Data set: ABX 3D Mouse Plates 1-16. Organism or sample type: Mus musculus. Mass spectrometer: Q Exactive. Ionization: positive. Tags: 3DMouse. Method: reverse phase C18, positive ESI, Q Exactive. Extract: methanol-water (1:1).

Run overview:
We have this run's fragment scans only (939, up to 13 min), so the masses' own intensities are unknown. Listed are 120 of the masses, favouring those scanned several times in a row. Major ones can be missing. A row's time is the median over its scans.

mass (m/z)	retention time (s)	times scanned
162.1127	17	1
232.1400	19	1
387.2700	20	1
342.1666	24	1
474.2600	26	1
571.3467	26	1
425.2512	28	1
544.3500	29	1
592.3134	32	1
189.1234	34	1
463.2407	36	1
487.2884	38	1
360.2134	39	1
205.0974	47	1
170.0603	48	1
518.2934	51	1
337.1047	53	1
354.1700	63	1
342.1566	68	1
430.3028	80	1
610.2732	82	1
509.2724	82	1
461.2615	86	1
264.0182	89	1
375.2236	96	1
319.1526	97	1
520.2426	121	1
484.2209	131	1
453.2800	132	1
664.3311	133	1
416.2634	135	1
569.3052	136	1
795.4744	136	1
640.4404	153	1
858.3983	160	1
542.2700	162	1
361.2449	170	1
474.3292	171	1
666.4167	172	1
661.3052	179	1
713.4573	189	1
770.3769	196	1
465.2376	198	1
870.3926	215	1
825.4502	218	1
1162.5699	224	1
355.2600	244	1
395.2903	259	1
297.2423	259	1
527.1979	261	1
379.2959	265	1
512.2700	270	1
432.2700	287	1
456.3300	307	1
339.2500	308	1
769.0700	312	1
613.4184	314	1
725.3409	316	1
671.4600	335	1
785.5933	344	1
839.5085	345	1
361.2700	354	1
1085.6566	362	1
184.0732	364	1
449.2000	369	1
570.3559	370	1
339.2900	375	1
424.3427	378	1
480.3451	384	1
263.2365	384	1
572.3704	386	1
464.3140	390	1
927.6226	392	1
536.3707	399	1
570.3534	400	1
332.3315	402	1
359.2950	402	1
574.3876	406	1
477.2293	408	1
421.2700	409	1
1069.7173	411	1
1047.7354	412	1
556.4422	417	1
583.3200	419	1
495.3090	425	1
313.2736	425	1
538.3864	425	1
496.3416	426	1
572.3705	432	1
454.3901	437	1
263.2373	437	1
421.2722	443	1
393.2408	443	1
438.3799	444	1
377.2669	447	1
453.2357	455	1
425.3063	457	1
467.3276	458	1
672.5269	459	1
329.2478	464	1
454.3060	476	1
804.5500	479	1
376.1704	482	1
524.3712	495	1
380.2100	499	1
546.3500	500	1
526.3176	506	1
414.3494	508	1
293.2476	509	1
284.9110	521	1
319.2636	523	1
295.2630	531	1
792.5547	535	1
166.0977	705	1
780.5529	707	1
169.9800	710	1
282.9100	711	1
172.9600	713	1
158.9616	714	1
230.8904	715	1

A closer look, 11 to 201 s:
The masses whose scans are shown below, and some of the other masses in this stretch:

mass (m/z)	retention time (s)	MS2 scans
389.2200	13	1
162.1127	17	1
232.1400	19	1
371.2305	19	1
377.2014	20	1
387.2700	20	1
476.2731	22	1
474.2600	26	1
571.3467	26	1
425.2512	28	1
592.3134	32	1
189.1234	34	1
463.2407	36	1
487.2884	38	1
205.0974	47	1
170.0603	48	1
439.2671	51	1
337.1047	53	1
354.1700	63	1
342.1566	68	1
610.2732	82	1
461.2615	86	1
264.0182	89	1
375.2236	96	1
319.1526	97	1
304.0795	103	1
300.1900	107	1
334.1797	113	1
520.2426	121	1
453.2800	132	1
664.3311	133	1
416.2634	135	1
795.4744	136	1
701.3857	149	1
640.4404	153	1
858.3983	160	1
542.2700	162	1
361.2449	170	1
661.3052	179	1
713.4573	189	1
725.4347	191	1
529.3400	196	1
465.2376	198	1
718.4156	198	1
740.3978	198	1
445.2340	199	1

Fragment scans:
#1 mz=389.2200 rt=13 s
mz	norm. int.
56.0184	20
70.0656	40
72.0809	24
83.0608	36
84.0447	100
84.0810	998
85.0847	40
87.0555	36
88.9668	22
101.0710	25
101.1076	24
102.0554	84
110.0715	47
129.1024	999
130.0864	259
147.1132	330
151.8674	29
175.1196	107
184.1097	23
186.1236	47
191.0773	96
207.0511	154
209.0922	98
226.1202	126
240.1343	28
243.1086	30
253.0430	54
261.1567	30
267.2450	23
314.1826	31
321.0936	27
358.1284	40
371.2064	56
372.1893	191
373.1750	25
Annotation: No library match. Tentative formulas, best first: C20H29N4O4+ 0.36. Low-mass fragments fit 147.1132 C6H15N2O2+, 130.0864 C6H12NO2+, 129.1024 C6H13N2O+, 102.0554 C4H8NO2+, 84.0810 C5H10N+, 84.0447 C4H6NO+.

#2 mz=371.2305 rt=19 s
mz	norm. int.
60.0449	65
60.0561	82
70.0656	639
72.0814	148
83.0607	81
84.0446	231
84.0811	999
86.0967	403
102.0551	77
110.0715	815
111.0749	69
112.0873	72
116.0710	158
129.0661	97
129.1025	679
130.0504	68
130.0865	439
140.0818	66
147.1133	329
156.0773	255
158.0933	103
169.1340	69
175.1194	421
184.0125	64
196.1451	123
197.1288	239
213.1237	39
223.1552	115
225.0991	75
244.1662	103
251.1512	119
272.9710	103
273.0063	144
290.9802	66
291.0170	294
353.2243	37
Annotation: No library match. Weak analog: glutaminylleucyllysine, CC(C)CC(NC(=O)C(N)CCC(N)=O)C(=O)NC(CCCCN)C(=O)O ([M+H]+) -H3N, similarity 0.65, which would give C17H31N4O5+. Formula: undetermined. Low-mass fragments fit 169.1340 C9H17N2O+, 156.0773 C6H10N3O2+, 147.1133 C6H15N2O2+, 140.0818 C6H10N3O+, 130.0865 C6H12NO2+, 130.0504 C5H8NO3+, 129.1025 C6H13N2O+, 129.0661 C5H9N2O2+, 116.0710 C5H10NO2+, 112.0873 C5H10N3+, 110.0715 C5H8N3+, 102.0551 C4H8NO2+, 86.0967 C5H12N+, 84.0811 C5H10N+, 84.0446 C4H6NO+, 83.0607 C4H7N2+, 72.0814 C4H10N+, 70.0656 C4H8N+, 60.0449 C2H6NO+.

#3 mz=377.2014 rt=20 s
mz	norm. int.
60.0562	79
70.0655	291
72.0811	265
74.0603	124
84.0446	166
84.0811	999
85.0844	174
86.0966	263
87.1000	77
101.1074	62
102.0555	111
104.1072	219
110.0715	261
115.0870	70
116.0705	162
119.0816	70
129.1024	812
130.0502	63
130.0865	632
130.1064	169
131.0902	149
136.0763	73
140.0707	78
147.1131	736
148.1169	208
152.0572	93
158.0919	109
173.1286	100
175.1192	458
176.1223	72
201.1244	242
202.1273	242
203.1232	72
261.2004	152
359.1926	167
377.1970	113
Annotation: Ion formula probably C17H30NO8+. What was isolated is the M+1 isotope of that ion.

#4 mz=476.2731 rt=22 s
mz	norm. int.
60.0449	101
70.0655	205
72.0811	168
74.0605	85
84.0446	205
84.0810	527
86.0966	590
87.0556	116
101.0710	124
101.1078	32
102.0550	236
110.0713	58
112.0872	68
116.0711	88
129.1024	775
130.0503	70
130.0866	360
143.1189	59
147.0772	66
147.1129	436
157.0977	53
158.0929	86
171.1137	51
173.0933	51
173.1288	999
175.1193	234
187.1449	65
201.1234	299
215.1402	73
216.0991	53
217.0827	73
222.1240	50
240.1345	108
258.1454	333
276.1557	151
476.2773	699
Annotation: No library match. Formula: undetermined. Low-mass fragments fit 173.1288 C8H17N2O2+, 171.1137 C8H15N2O2+, 158.0929 C6H12N3O2+, 157.0977 C7H13N2O2+, 147.1129 C6H15N2O2+, 147.0772 C5H11N2O3+, 130.0866 C6H12NO2+, 130.0503 C5H8NO3+, 129.1024 C6H13N2O+, 116.0711 C5H10NO2+, 112.0872 C5H10N3+, 110.0713 C5H8N3+, 102.0550 C4H8NO2+, 101.0710 C4H9N2O+, 87.0556 C3H7N2O+, 86.0966 C5H12N+, 84.0810 C5H10N+, 84.0446 C4H6NO+, 74.0605 C3H8NO+, 72.0811 C4H10N+, 70.0655 C4H8N+, 60.0449 C2H6NO+.

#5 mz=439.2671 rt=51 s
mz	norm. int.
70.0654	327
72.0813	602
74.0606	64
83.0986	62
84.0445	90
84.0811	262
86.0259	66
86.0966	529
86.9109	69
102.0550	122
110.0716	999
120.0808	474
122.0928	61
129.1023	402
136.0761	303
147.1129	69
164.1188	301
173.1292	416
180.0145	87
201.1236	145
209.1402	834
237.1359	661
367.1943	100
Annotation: Likely formula C20H34N6O5 ([M+H]+, ion C20H35N6O5+). This scan alone may not settle the call. Confidence 0.76.
Peak assignments:
m/z 70.0654 C4H8N+
m/z 72.0813 C4H10N+
m/z 74.0606 C3H8NO+
m/z 84.0445 C4H6NO+
m/z 84.0811 C5H10N+
m/z 86.0966 C5H12N+
m/z 102.0550 C4H8NO2+
m/z 110.0716 C5H8N3+
m/z 120.0808 C8H10N+
m/z 122.0928 C3H12N3O2+
m/z 129.1023 C6H13N2O+
m/z 136.0761 C8H10NO+
m/z 147.1129 C6H15N2O2+
m/z 164.1188 C9H14N3+
m/z 173.1292 C8H17N2O2+
m/z 201.1236 C9H17N2O3+
m/z 209.1402 C10H17N4O+
m/z 237.1359 C11H17N4O2+

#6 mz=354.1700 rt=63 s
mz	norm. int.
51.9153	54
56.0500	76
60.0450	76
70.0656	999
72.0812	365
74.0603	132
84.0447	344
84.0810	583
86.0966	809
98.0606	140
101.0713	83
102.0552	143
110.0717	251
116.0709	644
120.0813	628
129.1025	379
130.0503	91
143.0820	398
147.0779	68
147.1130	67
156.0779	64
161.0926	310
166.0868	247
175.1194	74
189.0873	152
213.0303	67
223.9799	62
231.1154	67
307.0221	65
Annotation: Ion formula probably C13H28N3O6S+. This ion alone may not settle the call. Confidence 0.57.
Peak assignments:
m/z 56.0500 C3H6N+
m/z 60.0450 C2H6NO+
m/z 70.0656 C4H8N+
m/z 72.0812 C4H10N+
m/z 74.0603 C3H8NO+
m/z 84.0447 C4H6NO+
m/z 84.0810 C5H10N+
m/z 86.0966 C5H12N+
m/z 98.0606 C5H8NO+
m/z 101.0713 C4H9N2O+
m/z 102.0552 C4H8NO2+
m/z 110.0717 C5H8N3+
m/z 116.0709 C5H10NO2+
m/z 120.0813 C8H10N+
m/z 129.1025 C6H13N2O+
m/z 130.0503 C5H8NO3+
m/z 143.0820 C6H11N2O2+
m/z 147.1130 C6H15N2O2+
m/z 156.0779 C6H10N3O2+
m/z 161.0926 C6H13N2O3+
m/z 166.0868 C9H12NO2+
m/z 189.0873 C7H13N2O4+

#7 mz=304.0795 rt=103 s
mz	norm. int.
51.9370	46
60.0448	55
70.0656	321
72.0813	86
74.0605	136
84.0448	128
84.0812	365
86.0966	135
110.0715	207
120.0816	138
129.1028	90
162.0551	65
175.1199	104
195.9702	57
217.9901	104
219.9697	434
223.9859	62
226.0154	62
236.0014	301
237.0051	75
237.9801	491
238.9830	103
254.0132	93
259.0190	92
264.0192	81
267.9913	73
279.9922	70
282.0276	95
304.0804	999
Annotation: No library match. Formula: undetermined. Low-mass fragments fit 129.1028 C6H13N2O+, 120.0816 C8H10N+, 110.0715 C5H8N3+, 86.0966 C5H12N+, 84.0812 C5H10N+, 84.0448 C4H6NO+, 74.0605 C3H8NO+, 72.0813 C4H10N+, 70.0656 C4H8N+, 60.0448 C2H6NO+.

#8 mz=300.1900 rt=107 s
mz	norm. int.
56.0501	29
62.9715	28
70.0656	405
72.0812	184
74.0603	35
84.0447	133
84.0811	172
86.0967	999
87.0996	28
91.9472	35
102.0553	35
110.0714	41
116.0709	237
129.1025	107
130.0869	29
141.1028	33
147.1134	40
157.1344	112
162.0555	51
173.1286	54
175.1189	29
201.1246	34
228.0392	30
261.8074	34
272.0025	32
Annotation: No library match. Formula: undetermined. Low-mass fragments fit 173.1286 C8H17N2O2+, 157.1344 C8H17N2O+, 129.1025 C6H13N2O+, 116.0709 C5H10NO2+, 86.0967 C5H12N+, 84.0811 C5H10N+, 84.0447 C4H6NO+, 72.0812 C4H10N+, 70.0656 C4H8N+.

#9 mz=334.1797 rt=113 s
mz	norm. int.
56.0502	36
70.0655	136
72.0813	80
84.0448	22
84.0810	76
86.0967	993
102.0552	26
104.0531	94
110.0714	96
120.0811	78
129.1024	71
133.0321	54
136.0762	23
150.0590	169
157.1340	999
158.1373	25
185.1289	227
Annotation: Likely formula C14H27N3O4S ([M+H]+, ion C14H28N3O4S+). Confidence 0.99.
Peak assignments:
m/z 70.0655 C4H8N+
m/z 72.0813 C4H10N+
m/z 84.0810 C5H10N+
m/z 86.0967 C5H12N+
m/z 104.0531 C4H10NS+
m/z 110.0714 C5H8N3+
m/z 120.0811 C8H10N+
m/z 129.1024 C6H13N2O+
m/z 133.0321 C5H9O2S+
m/z 150.0590 C5H12NO2S+
m/z 157.1340 C8H17N2O+
m/z 185.1289 C9H17N2O2+

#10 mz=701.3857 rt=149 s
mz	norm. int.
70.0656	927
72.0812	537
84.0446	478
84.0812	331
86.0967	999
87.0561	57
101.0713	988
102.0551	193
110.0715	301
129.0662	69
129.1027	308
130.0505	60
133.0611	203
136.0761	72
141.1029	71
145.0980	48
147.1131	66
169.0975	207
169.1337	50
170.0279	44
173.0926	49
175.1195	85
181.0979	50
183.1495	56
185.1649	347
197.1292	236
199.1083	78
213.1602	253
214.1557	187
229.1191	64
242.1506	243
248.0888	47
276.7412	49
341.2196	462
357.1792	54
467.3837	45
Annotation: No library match. Formula: undetermined. Low-mass fragments fit 169.1337 C9H17N2O+, 169.0975 C8H13N2O2+, 147.1131 C6H15N2O2+, 141.1029 C7H13N2O+, 136.0761 C8H10NO+, 130.0505 C5H8NO3+, 129.1027 C6H13N2O+, 129.0662 C5H9N2O2+, 110.0715 C5H8N3+, 102.0551 C4H8NO2+, 101.0713 C4H9N2O+, 87.0561 C3H7N2O+, 86.0967 C5H12N+, 84.0812 C5H10N+, 84.0446 C4H6NO+, 72.0812 C4H10N+, 70.0656 C4H8N+.

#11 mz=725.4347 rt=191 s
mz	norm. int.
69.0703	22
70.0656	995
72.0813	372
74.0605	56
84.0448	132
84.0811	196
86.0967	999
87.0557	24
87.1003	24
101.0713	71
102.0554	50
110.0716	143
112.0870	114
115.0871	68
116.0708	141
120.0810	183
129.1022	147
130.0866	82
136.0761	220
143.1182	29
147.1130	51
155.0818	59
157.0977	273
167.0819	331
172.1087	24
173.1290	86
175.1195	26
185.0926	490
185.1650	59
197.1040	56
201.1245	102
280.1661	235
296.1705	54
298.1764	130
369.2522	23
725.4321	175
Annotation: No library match. Formula: undetermined. Low-mass fragments fit 173.1290 C8H17N2O2+, 167.0819 C8H11N2O2+, 157.0977 C7H13N2O2+, 155.0818 C7H11N2O2+, 147.1130 C6H15N2O2+, 136.0761 C8H10NO+, 130.0866 C6H12NO2+, 129.1022 C6H13N2O+, 120.0810 C8H10N+, 116.0708 C5H10NO2+, 115.0871 C5H11N2O+, 112.0870 C5H10N3+, 110.0716 C5H8N3+, 101.0713 C4H9N2O+, 86.0967 C5H12N+, 84.0811 C5H10N+, 84.0448 C4H6NO+, 74.0605 C3H8NO+, 72.0813 C4H10N+, 70.0656 C4H8N+.

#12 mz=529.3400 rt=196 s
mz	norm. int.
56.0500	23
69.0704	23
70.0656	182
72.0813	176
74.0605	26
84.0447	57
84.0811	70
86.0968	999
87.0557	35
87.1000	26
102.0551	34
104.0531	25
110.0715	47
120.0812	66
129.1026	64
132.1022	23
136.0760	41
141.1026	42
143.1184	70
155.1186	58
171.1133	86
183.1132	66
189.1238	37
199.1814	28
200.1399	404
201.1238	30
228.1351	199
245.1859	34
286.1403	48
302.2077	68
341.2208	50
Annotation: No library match. Formula: undetermined. Low-mass fragments fit 171.1133 C8H15N2O2+, 155.1186 C8H15N2O+, 143.1184 C7H15N2O+, 129.1026 C6H13N2O+, 120.0812 C8H10N+, 86.0968 C5H12N+, 84.0811 C5H10N+, 84.0447 C4H6NO+, 72.0813 C4H10N+, 70.0656 C4H8N+.

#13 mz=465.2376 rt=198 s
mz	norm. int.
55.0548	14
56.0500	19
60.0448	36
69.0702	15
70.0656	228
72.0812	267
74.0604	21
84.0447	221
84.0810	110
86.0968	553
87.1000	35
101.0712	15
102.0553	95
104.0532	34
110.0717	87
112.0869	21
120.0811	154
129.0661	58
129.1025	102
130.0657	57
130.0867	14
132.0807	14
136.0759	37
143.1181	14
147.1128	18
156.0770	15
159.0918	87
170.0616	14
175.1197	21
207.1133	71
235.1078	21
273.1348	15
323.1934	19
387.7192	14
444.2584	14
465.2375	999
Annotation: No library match. Formula: undetermined. Low-mass fragments fit 159.0918 C10H11N2+, 136.0759 C8H10NO+, 130.0657 C9H8N+, 129.1025 C6H13N2O+, 129.0661 C5H9N2O2+, 120.0811 C8H10N+, 110.0717 C5H8N3+, 102.0553 C4H8NO2+, 86.0968 C5H12N+, 84.0810 C5H10N+, 84.0447 C4H6NO+, 72.0812 C4H10N+, 70.0656 C4H8N+, 60.0448 C2H6NO+.

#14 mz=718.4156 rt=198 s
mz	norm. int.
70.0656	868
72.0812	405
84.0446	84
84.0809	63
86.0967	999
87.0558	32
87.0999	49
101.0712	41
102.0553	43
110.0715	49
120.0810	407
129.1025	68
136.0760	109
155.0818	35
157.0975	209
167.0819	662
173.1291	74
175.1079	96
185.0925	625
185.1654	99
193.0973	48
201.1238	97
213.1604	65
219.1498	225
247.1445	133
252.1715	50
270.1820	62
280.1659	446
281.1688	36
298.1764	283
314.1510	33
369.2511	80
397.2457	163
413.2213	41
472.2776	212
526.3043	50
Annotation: Likely formula C35H55N7O9 ([M+H]+, ion C35H56N7O9+). Confidence 0.74.
Peak assignments:
m/z 70.0656 C4H8N+
m/z 72.0812 C4H10N+
m/z 84.0446 C4H6NO+
m/z 84.0809 C5H10N+
m/z 86.0967 C5H12N+
m/z 101.0712 C4H9N2O+
m/z 102.0553 C4H8NO2+
m/z 110.0715 C5H8N3+
m/z 120.0810 C8H10N+
m/z 129.1025 C6H13N2O+
m/z 136.0760 C8H10NO+
m/z 157.0975 C7H13N2O2+
m/z 167.0819 C8H11N2O2+
m/z 173.1291 C8H17N2O2+
m/z 175.1079 C7H15N2O3+
m/z 185.0925 C8H13N2O3+
m/z 185.1654 C10H21N2O+
m/z 193.0973 C10H13N2O2+
m/z 201.1238 C9H17N2O3+
m/z 213.1604 C11H21N2O2+
m/z 219.1498 C13H19N2O+
m/z 247.1445 C14H19N2O2+
m/z 252.1715 C13H22N3O2+
m/z 270.1820 C13H24N3O3+
m/z 280.1659 C14H22N3O3+
m/z 298.1764 C14H24N3O4+
m/z 369.2511 C18H33N4O4+
m/z 472.2776 C21H38N5O7+

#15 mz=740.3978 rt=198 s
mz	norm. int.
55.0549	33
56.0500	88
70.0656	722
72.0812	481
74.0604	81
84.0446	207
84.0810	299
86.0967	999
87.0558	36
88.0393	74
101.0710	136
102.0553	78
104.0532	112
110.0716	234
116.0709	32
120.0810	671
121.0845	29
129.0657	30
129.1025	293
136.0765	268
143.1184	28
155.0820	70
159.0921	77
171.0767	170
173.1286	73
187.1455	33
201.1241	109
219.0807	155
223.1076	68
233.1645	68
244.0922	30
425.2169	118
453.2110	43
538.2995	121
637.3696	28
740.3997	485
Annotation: Elutes with scan 14, and together they fit one molecule, C35H55N7O9, as [M+H]+ there and [M+Na]+ here. The ion is then C35H55N7NaO9+.
Peak assignments:
m/z 56.0500 C3H6N+
m/z 70.0656 C4H8N+
m/z 72.0812 C4H10N+
m/z 74.0604 C3H8NO+
m/z 84.0446 C4H6NO+
m/z 84.0810 C5H10N+
m/z 86.0967 C5H12N+
m/z 88.0393 C3H6NO2+
m/z 101.0710 C4H9N2O+
m/z 102.0553 C4H8NO2+
m/z 110.0716 C5H8N3+
m/z 120.0810 C8H10N+
m/z 129.1025 C6H13N2O+
m/z 136.0765 C8H10NO+
m/z 155.0820 C7H11N2O2+
m/z 159.0921 C10H11N2+
m/z 171.0767 C7H11N2O3+
m/z 173.1286 C8H17N2O2+
m/z 201.1241 C9H17N2O3+
m/z 223.1076 C11H15N2O3+
m/z 233.1645 C14H21N2O+
m/z 740.3997 C35H55N7NaO9+ precursor

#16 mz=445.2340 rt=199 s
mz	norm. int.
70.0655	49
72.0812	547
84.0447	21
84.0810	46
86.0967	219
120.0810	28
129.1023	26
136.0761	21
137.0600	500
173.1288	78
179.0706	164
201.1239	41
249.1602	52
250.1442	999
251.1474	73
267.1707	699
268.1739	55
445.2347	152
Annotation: [M+H]+ of C24H32N2O6; best candidate, uncertain: JBIR-94, COc1cc(CCC(=O)NCCCCNC(=O)CCc2ccc(O)c(OC)c2)ccc1O. Confidence 0.69. Likely class: Phenols.
Possible structures for C24H32N2O6 [M+H]+ (probability):
JBIR-94, COc1cc(CCC(=O)NCCCCNC(=O)CCc2ccc(O)c(OC)c2)ccc1O, p=69%
none of these, p=31%
Peak assignments:
m/z 70.0655 C4H8N+
m/z 72.0812 C4H10N+
m/z 84.0810 C5H10N+
m/z 86.0967 C5H12N+
m/z 137.0600 C8H9O2+
m/z 173.1288 C8H17N2O2+
m/z 179.0706 C10H11O3+
m/z 201.1239 C9H17N2O3+
m/z 249.1602 C14H21N2O2+
m/z 250.1442 C14H20NO3+
m/z 267.1707 C14H23N2O3+
m/z 445.2347 C24H33N2O6+ precursor

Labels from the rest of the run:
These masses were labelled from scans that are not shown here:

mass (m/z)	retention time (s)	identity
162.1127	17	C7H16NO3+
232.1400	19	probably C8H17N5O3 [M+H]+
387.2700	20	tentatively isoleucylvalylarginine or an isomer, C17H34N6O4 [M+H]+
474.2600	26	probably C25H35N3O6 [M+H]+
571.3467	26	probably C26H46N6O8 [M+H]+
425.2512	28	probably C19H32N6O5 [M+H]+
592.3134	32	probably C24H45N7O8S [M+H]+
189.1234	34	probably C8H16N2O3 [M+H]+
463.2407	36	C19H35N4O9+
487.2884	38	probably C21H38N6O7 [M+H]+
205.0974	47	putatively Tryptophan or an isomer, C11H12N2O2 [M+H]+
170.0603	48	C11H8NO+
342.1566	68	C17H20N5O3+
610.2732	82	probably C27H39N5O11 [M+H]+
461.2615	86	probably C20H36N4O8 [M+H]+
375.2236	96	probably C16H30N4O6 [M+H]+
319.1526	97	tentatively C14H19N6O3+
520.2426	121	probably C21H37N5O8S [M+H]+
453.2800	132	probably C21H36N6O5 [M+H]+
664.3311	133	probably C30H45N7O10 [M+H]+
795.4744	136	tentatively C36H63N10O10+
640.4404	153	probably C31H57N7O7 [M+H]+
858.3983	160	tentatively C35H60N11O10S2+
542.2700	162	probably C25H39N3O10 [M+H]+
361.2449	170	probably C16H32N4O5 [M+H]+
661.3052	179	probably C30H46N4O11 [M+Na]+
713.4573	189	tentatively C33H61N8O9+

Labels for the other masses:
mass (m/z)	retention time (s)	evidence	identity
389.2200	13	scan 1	unknown
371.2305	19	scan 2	unknown
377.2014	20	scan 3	perhaps an isotope peak of C17H30NO8+
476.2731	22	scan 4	unknown
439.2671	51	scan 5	probably C20H34N6O5 [M+H]+
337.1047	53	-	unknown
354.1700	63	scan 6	tentatively C13H28N3O6S+
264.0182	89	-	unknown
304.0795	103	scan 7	unknown
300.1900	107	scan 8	unknown
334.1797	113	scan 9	probably C14H27N3O4S [M+H]+
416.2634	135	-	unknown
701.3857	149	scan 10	unknown
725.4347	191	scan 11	unknown
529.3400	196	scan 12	unknown
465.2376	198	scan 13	unknown
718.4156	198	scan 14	probably C35H55N7O9 [M+H]+
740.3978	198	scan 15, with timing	probably [M+Na]+ of the molecule that gives 718.4156 (C35H55N7O9)
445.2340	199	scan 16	tentatively JBIR-94, C24H32N2O6 [M+H]+

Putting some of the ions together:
- At 198 s, 2 masses probably come from one molecule, C35H55N7O9: 718.4156 [M+H]+ and 740.3978 [M+Na]+.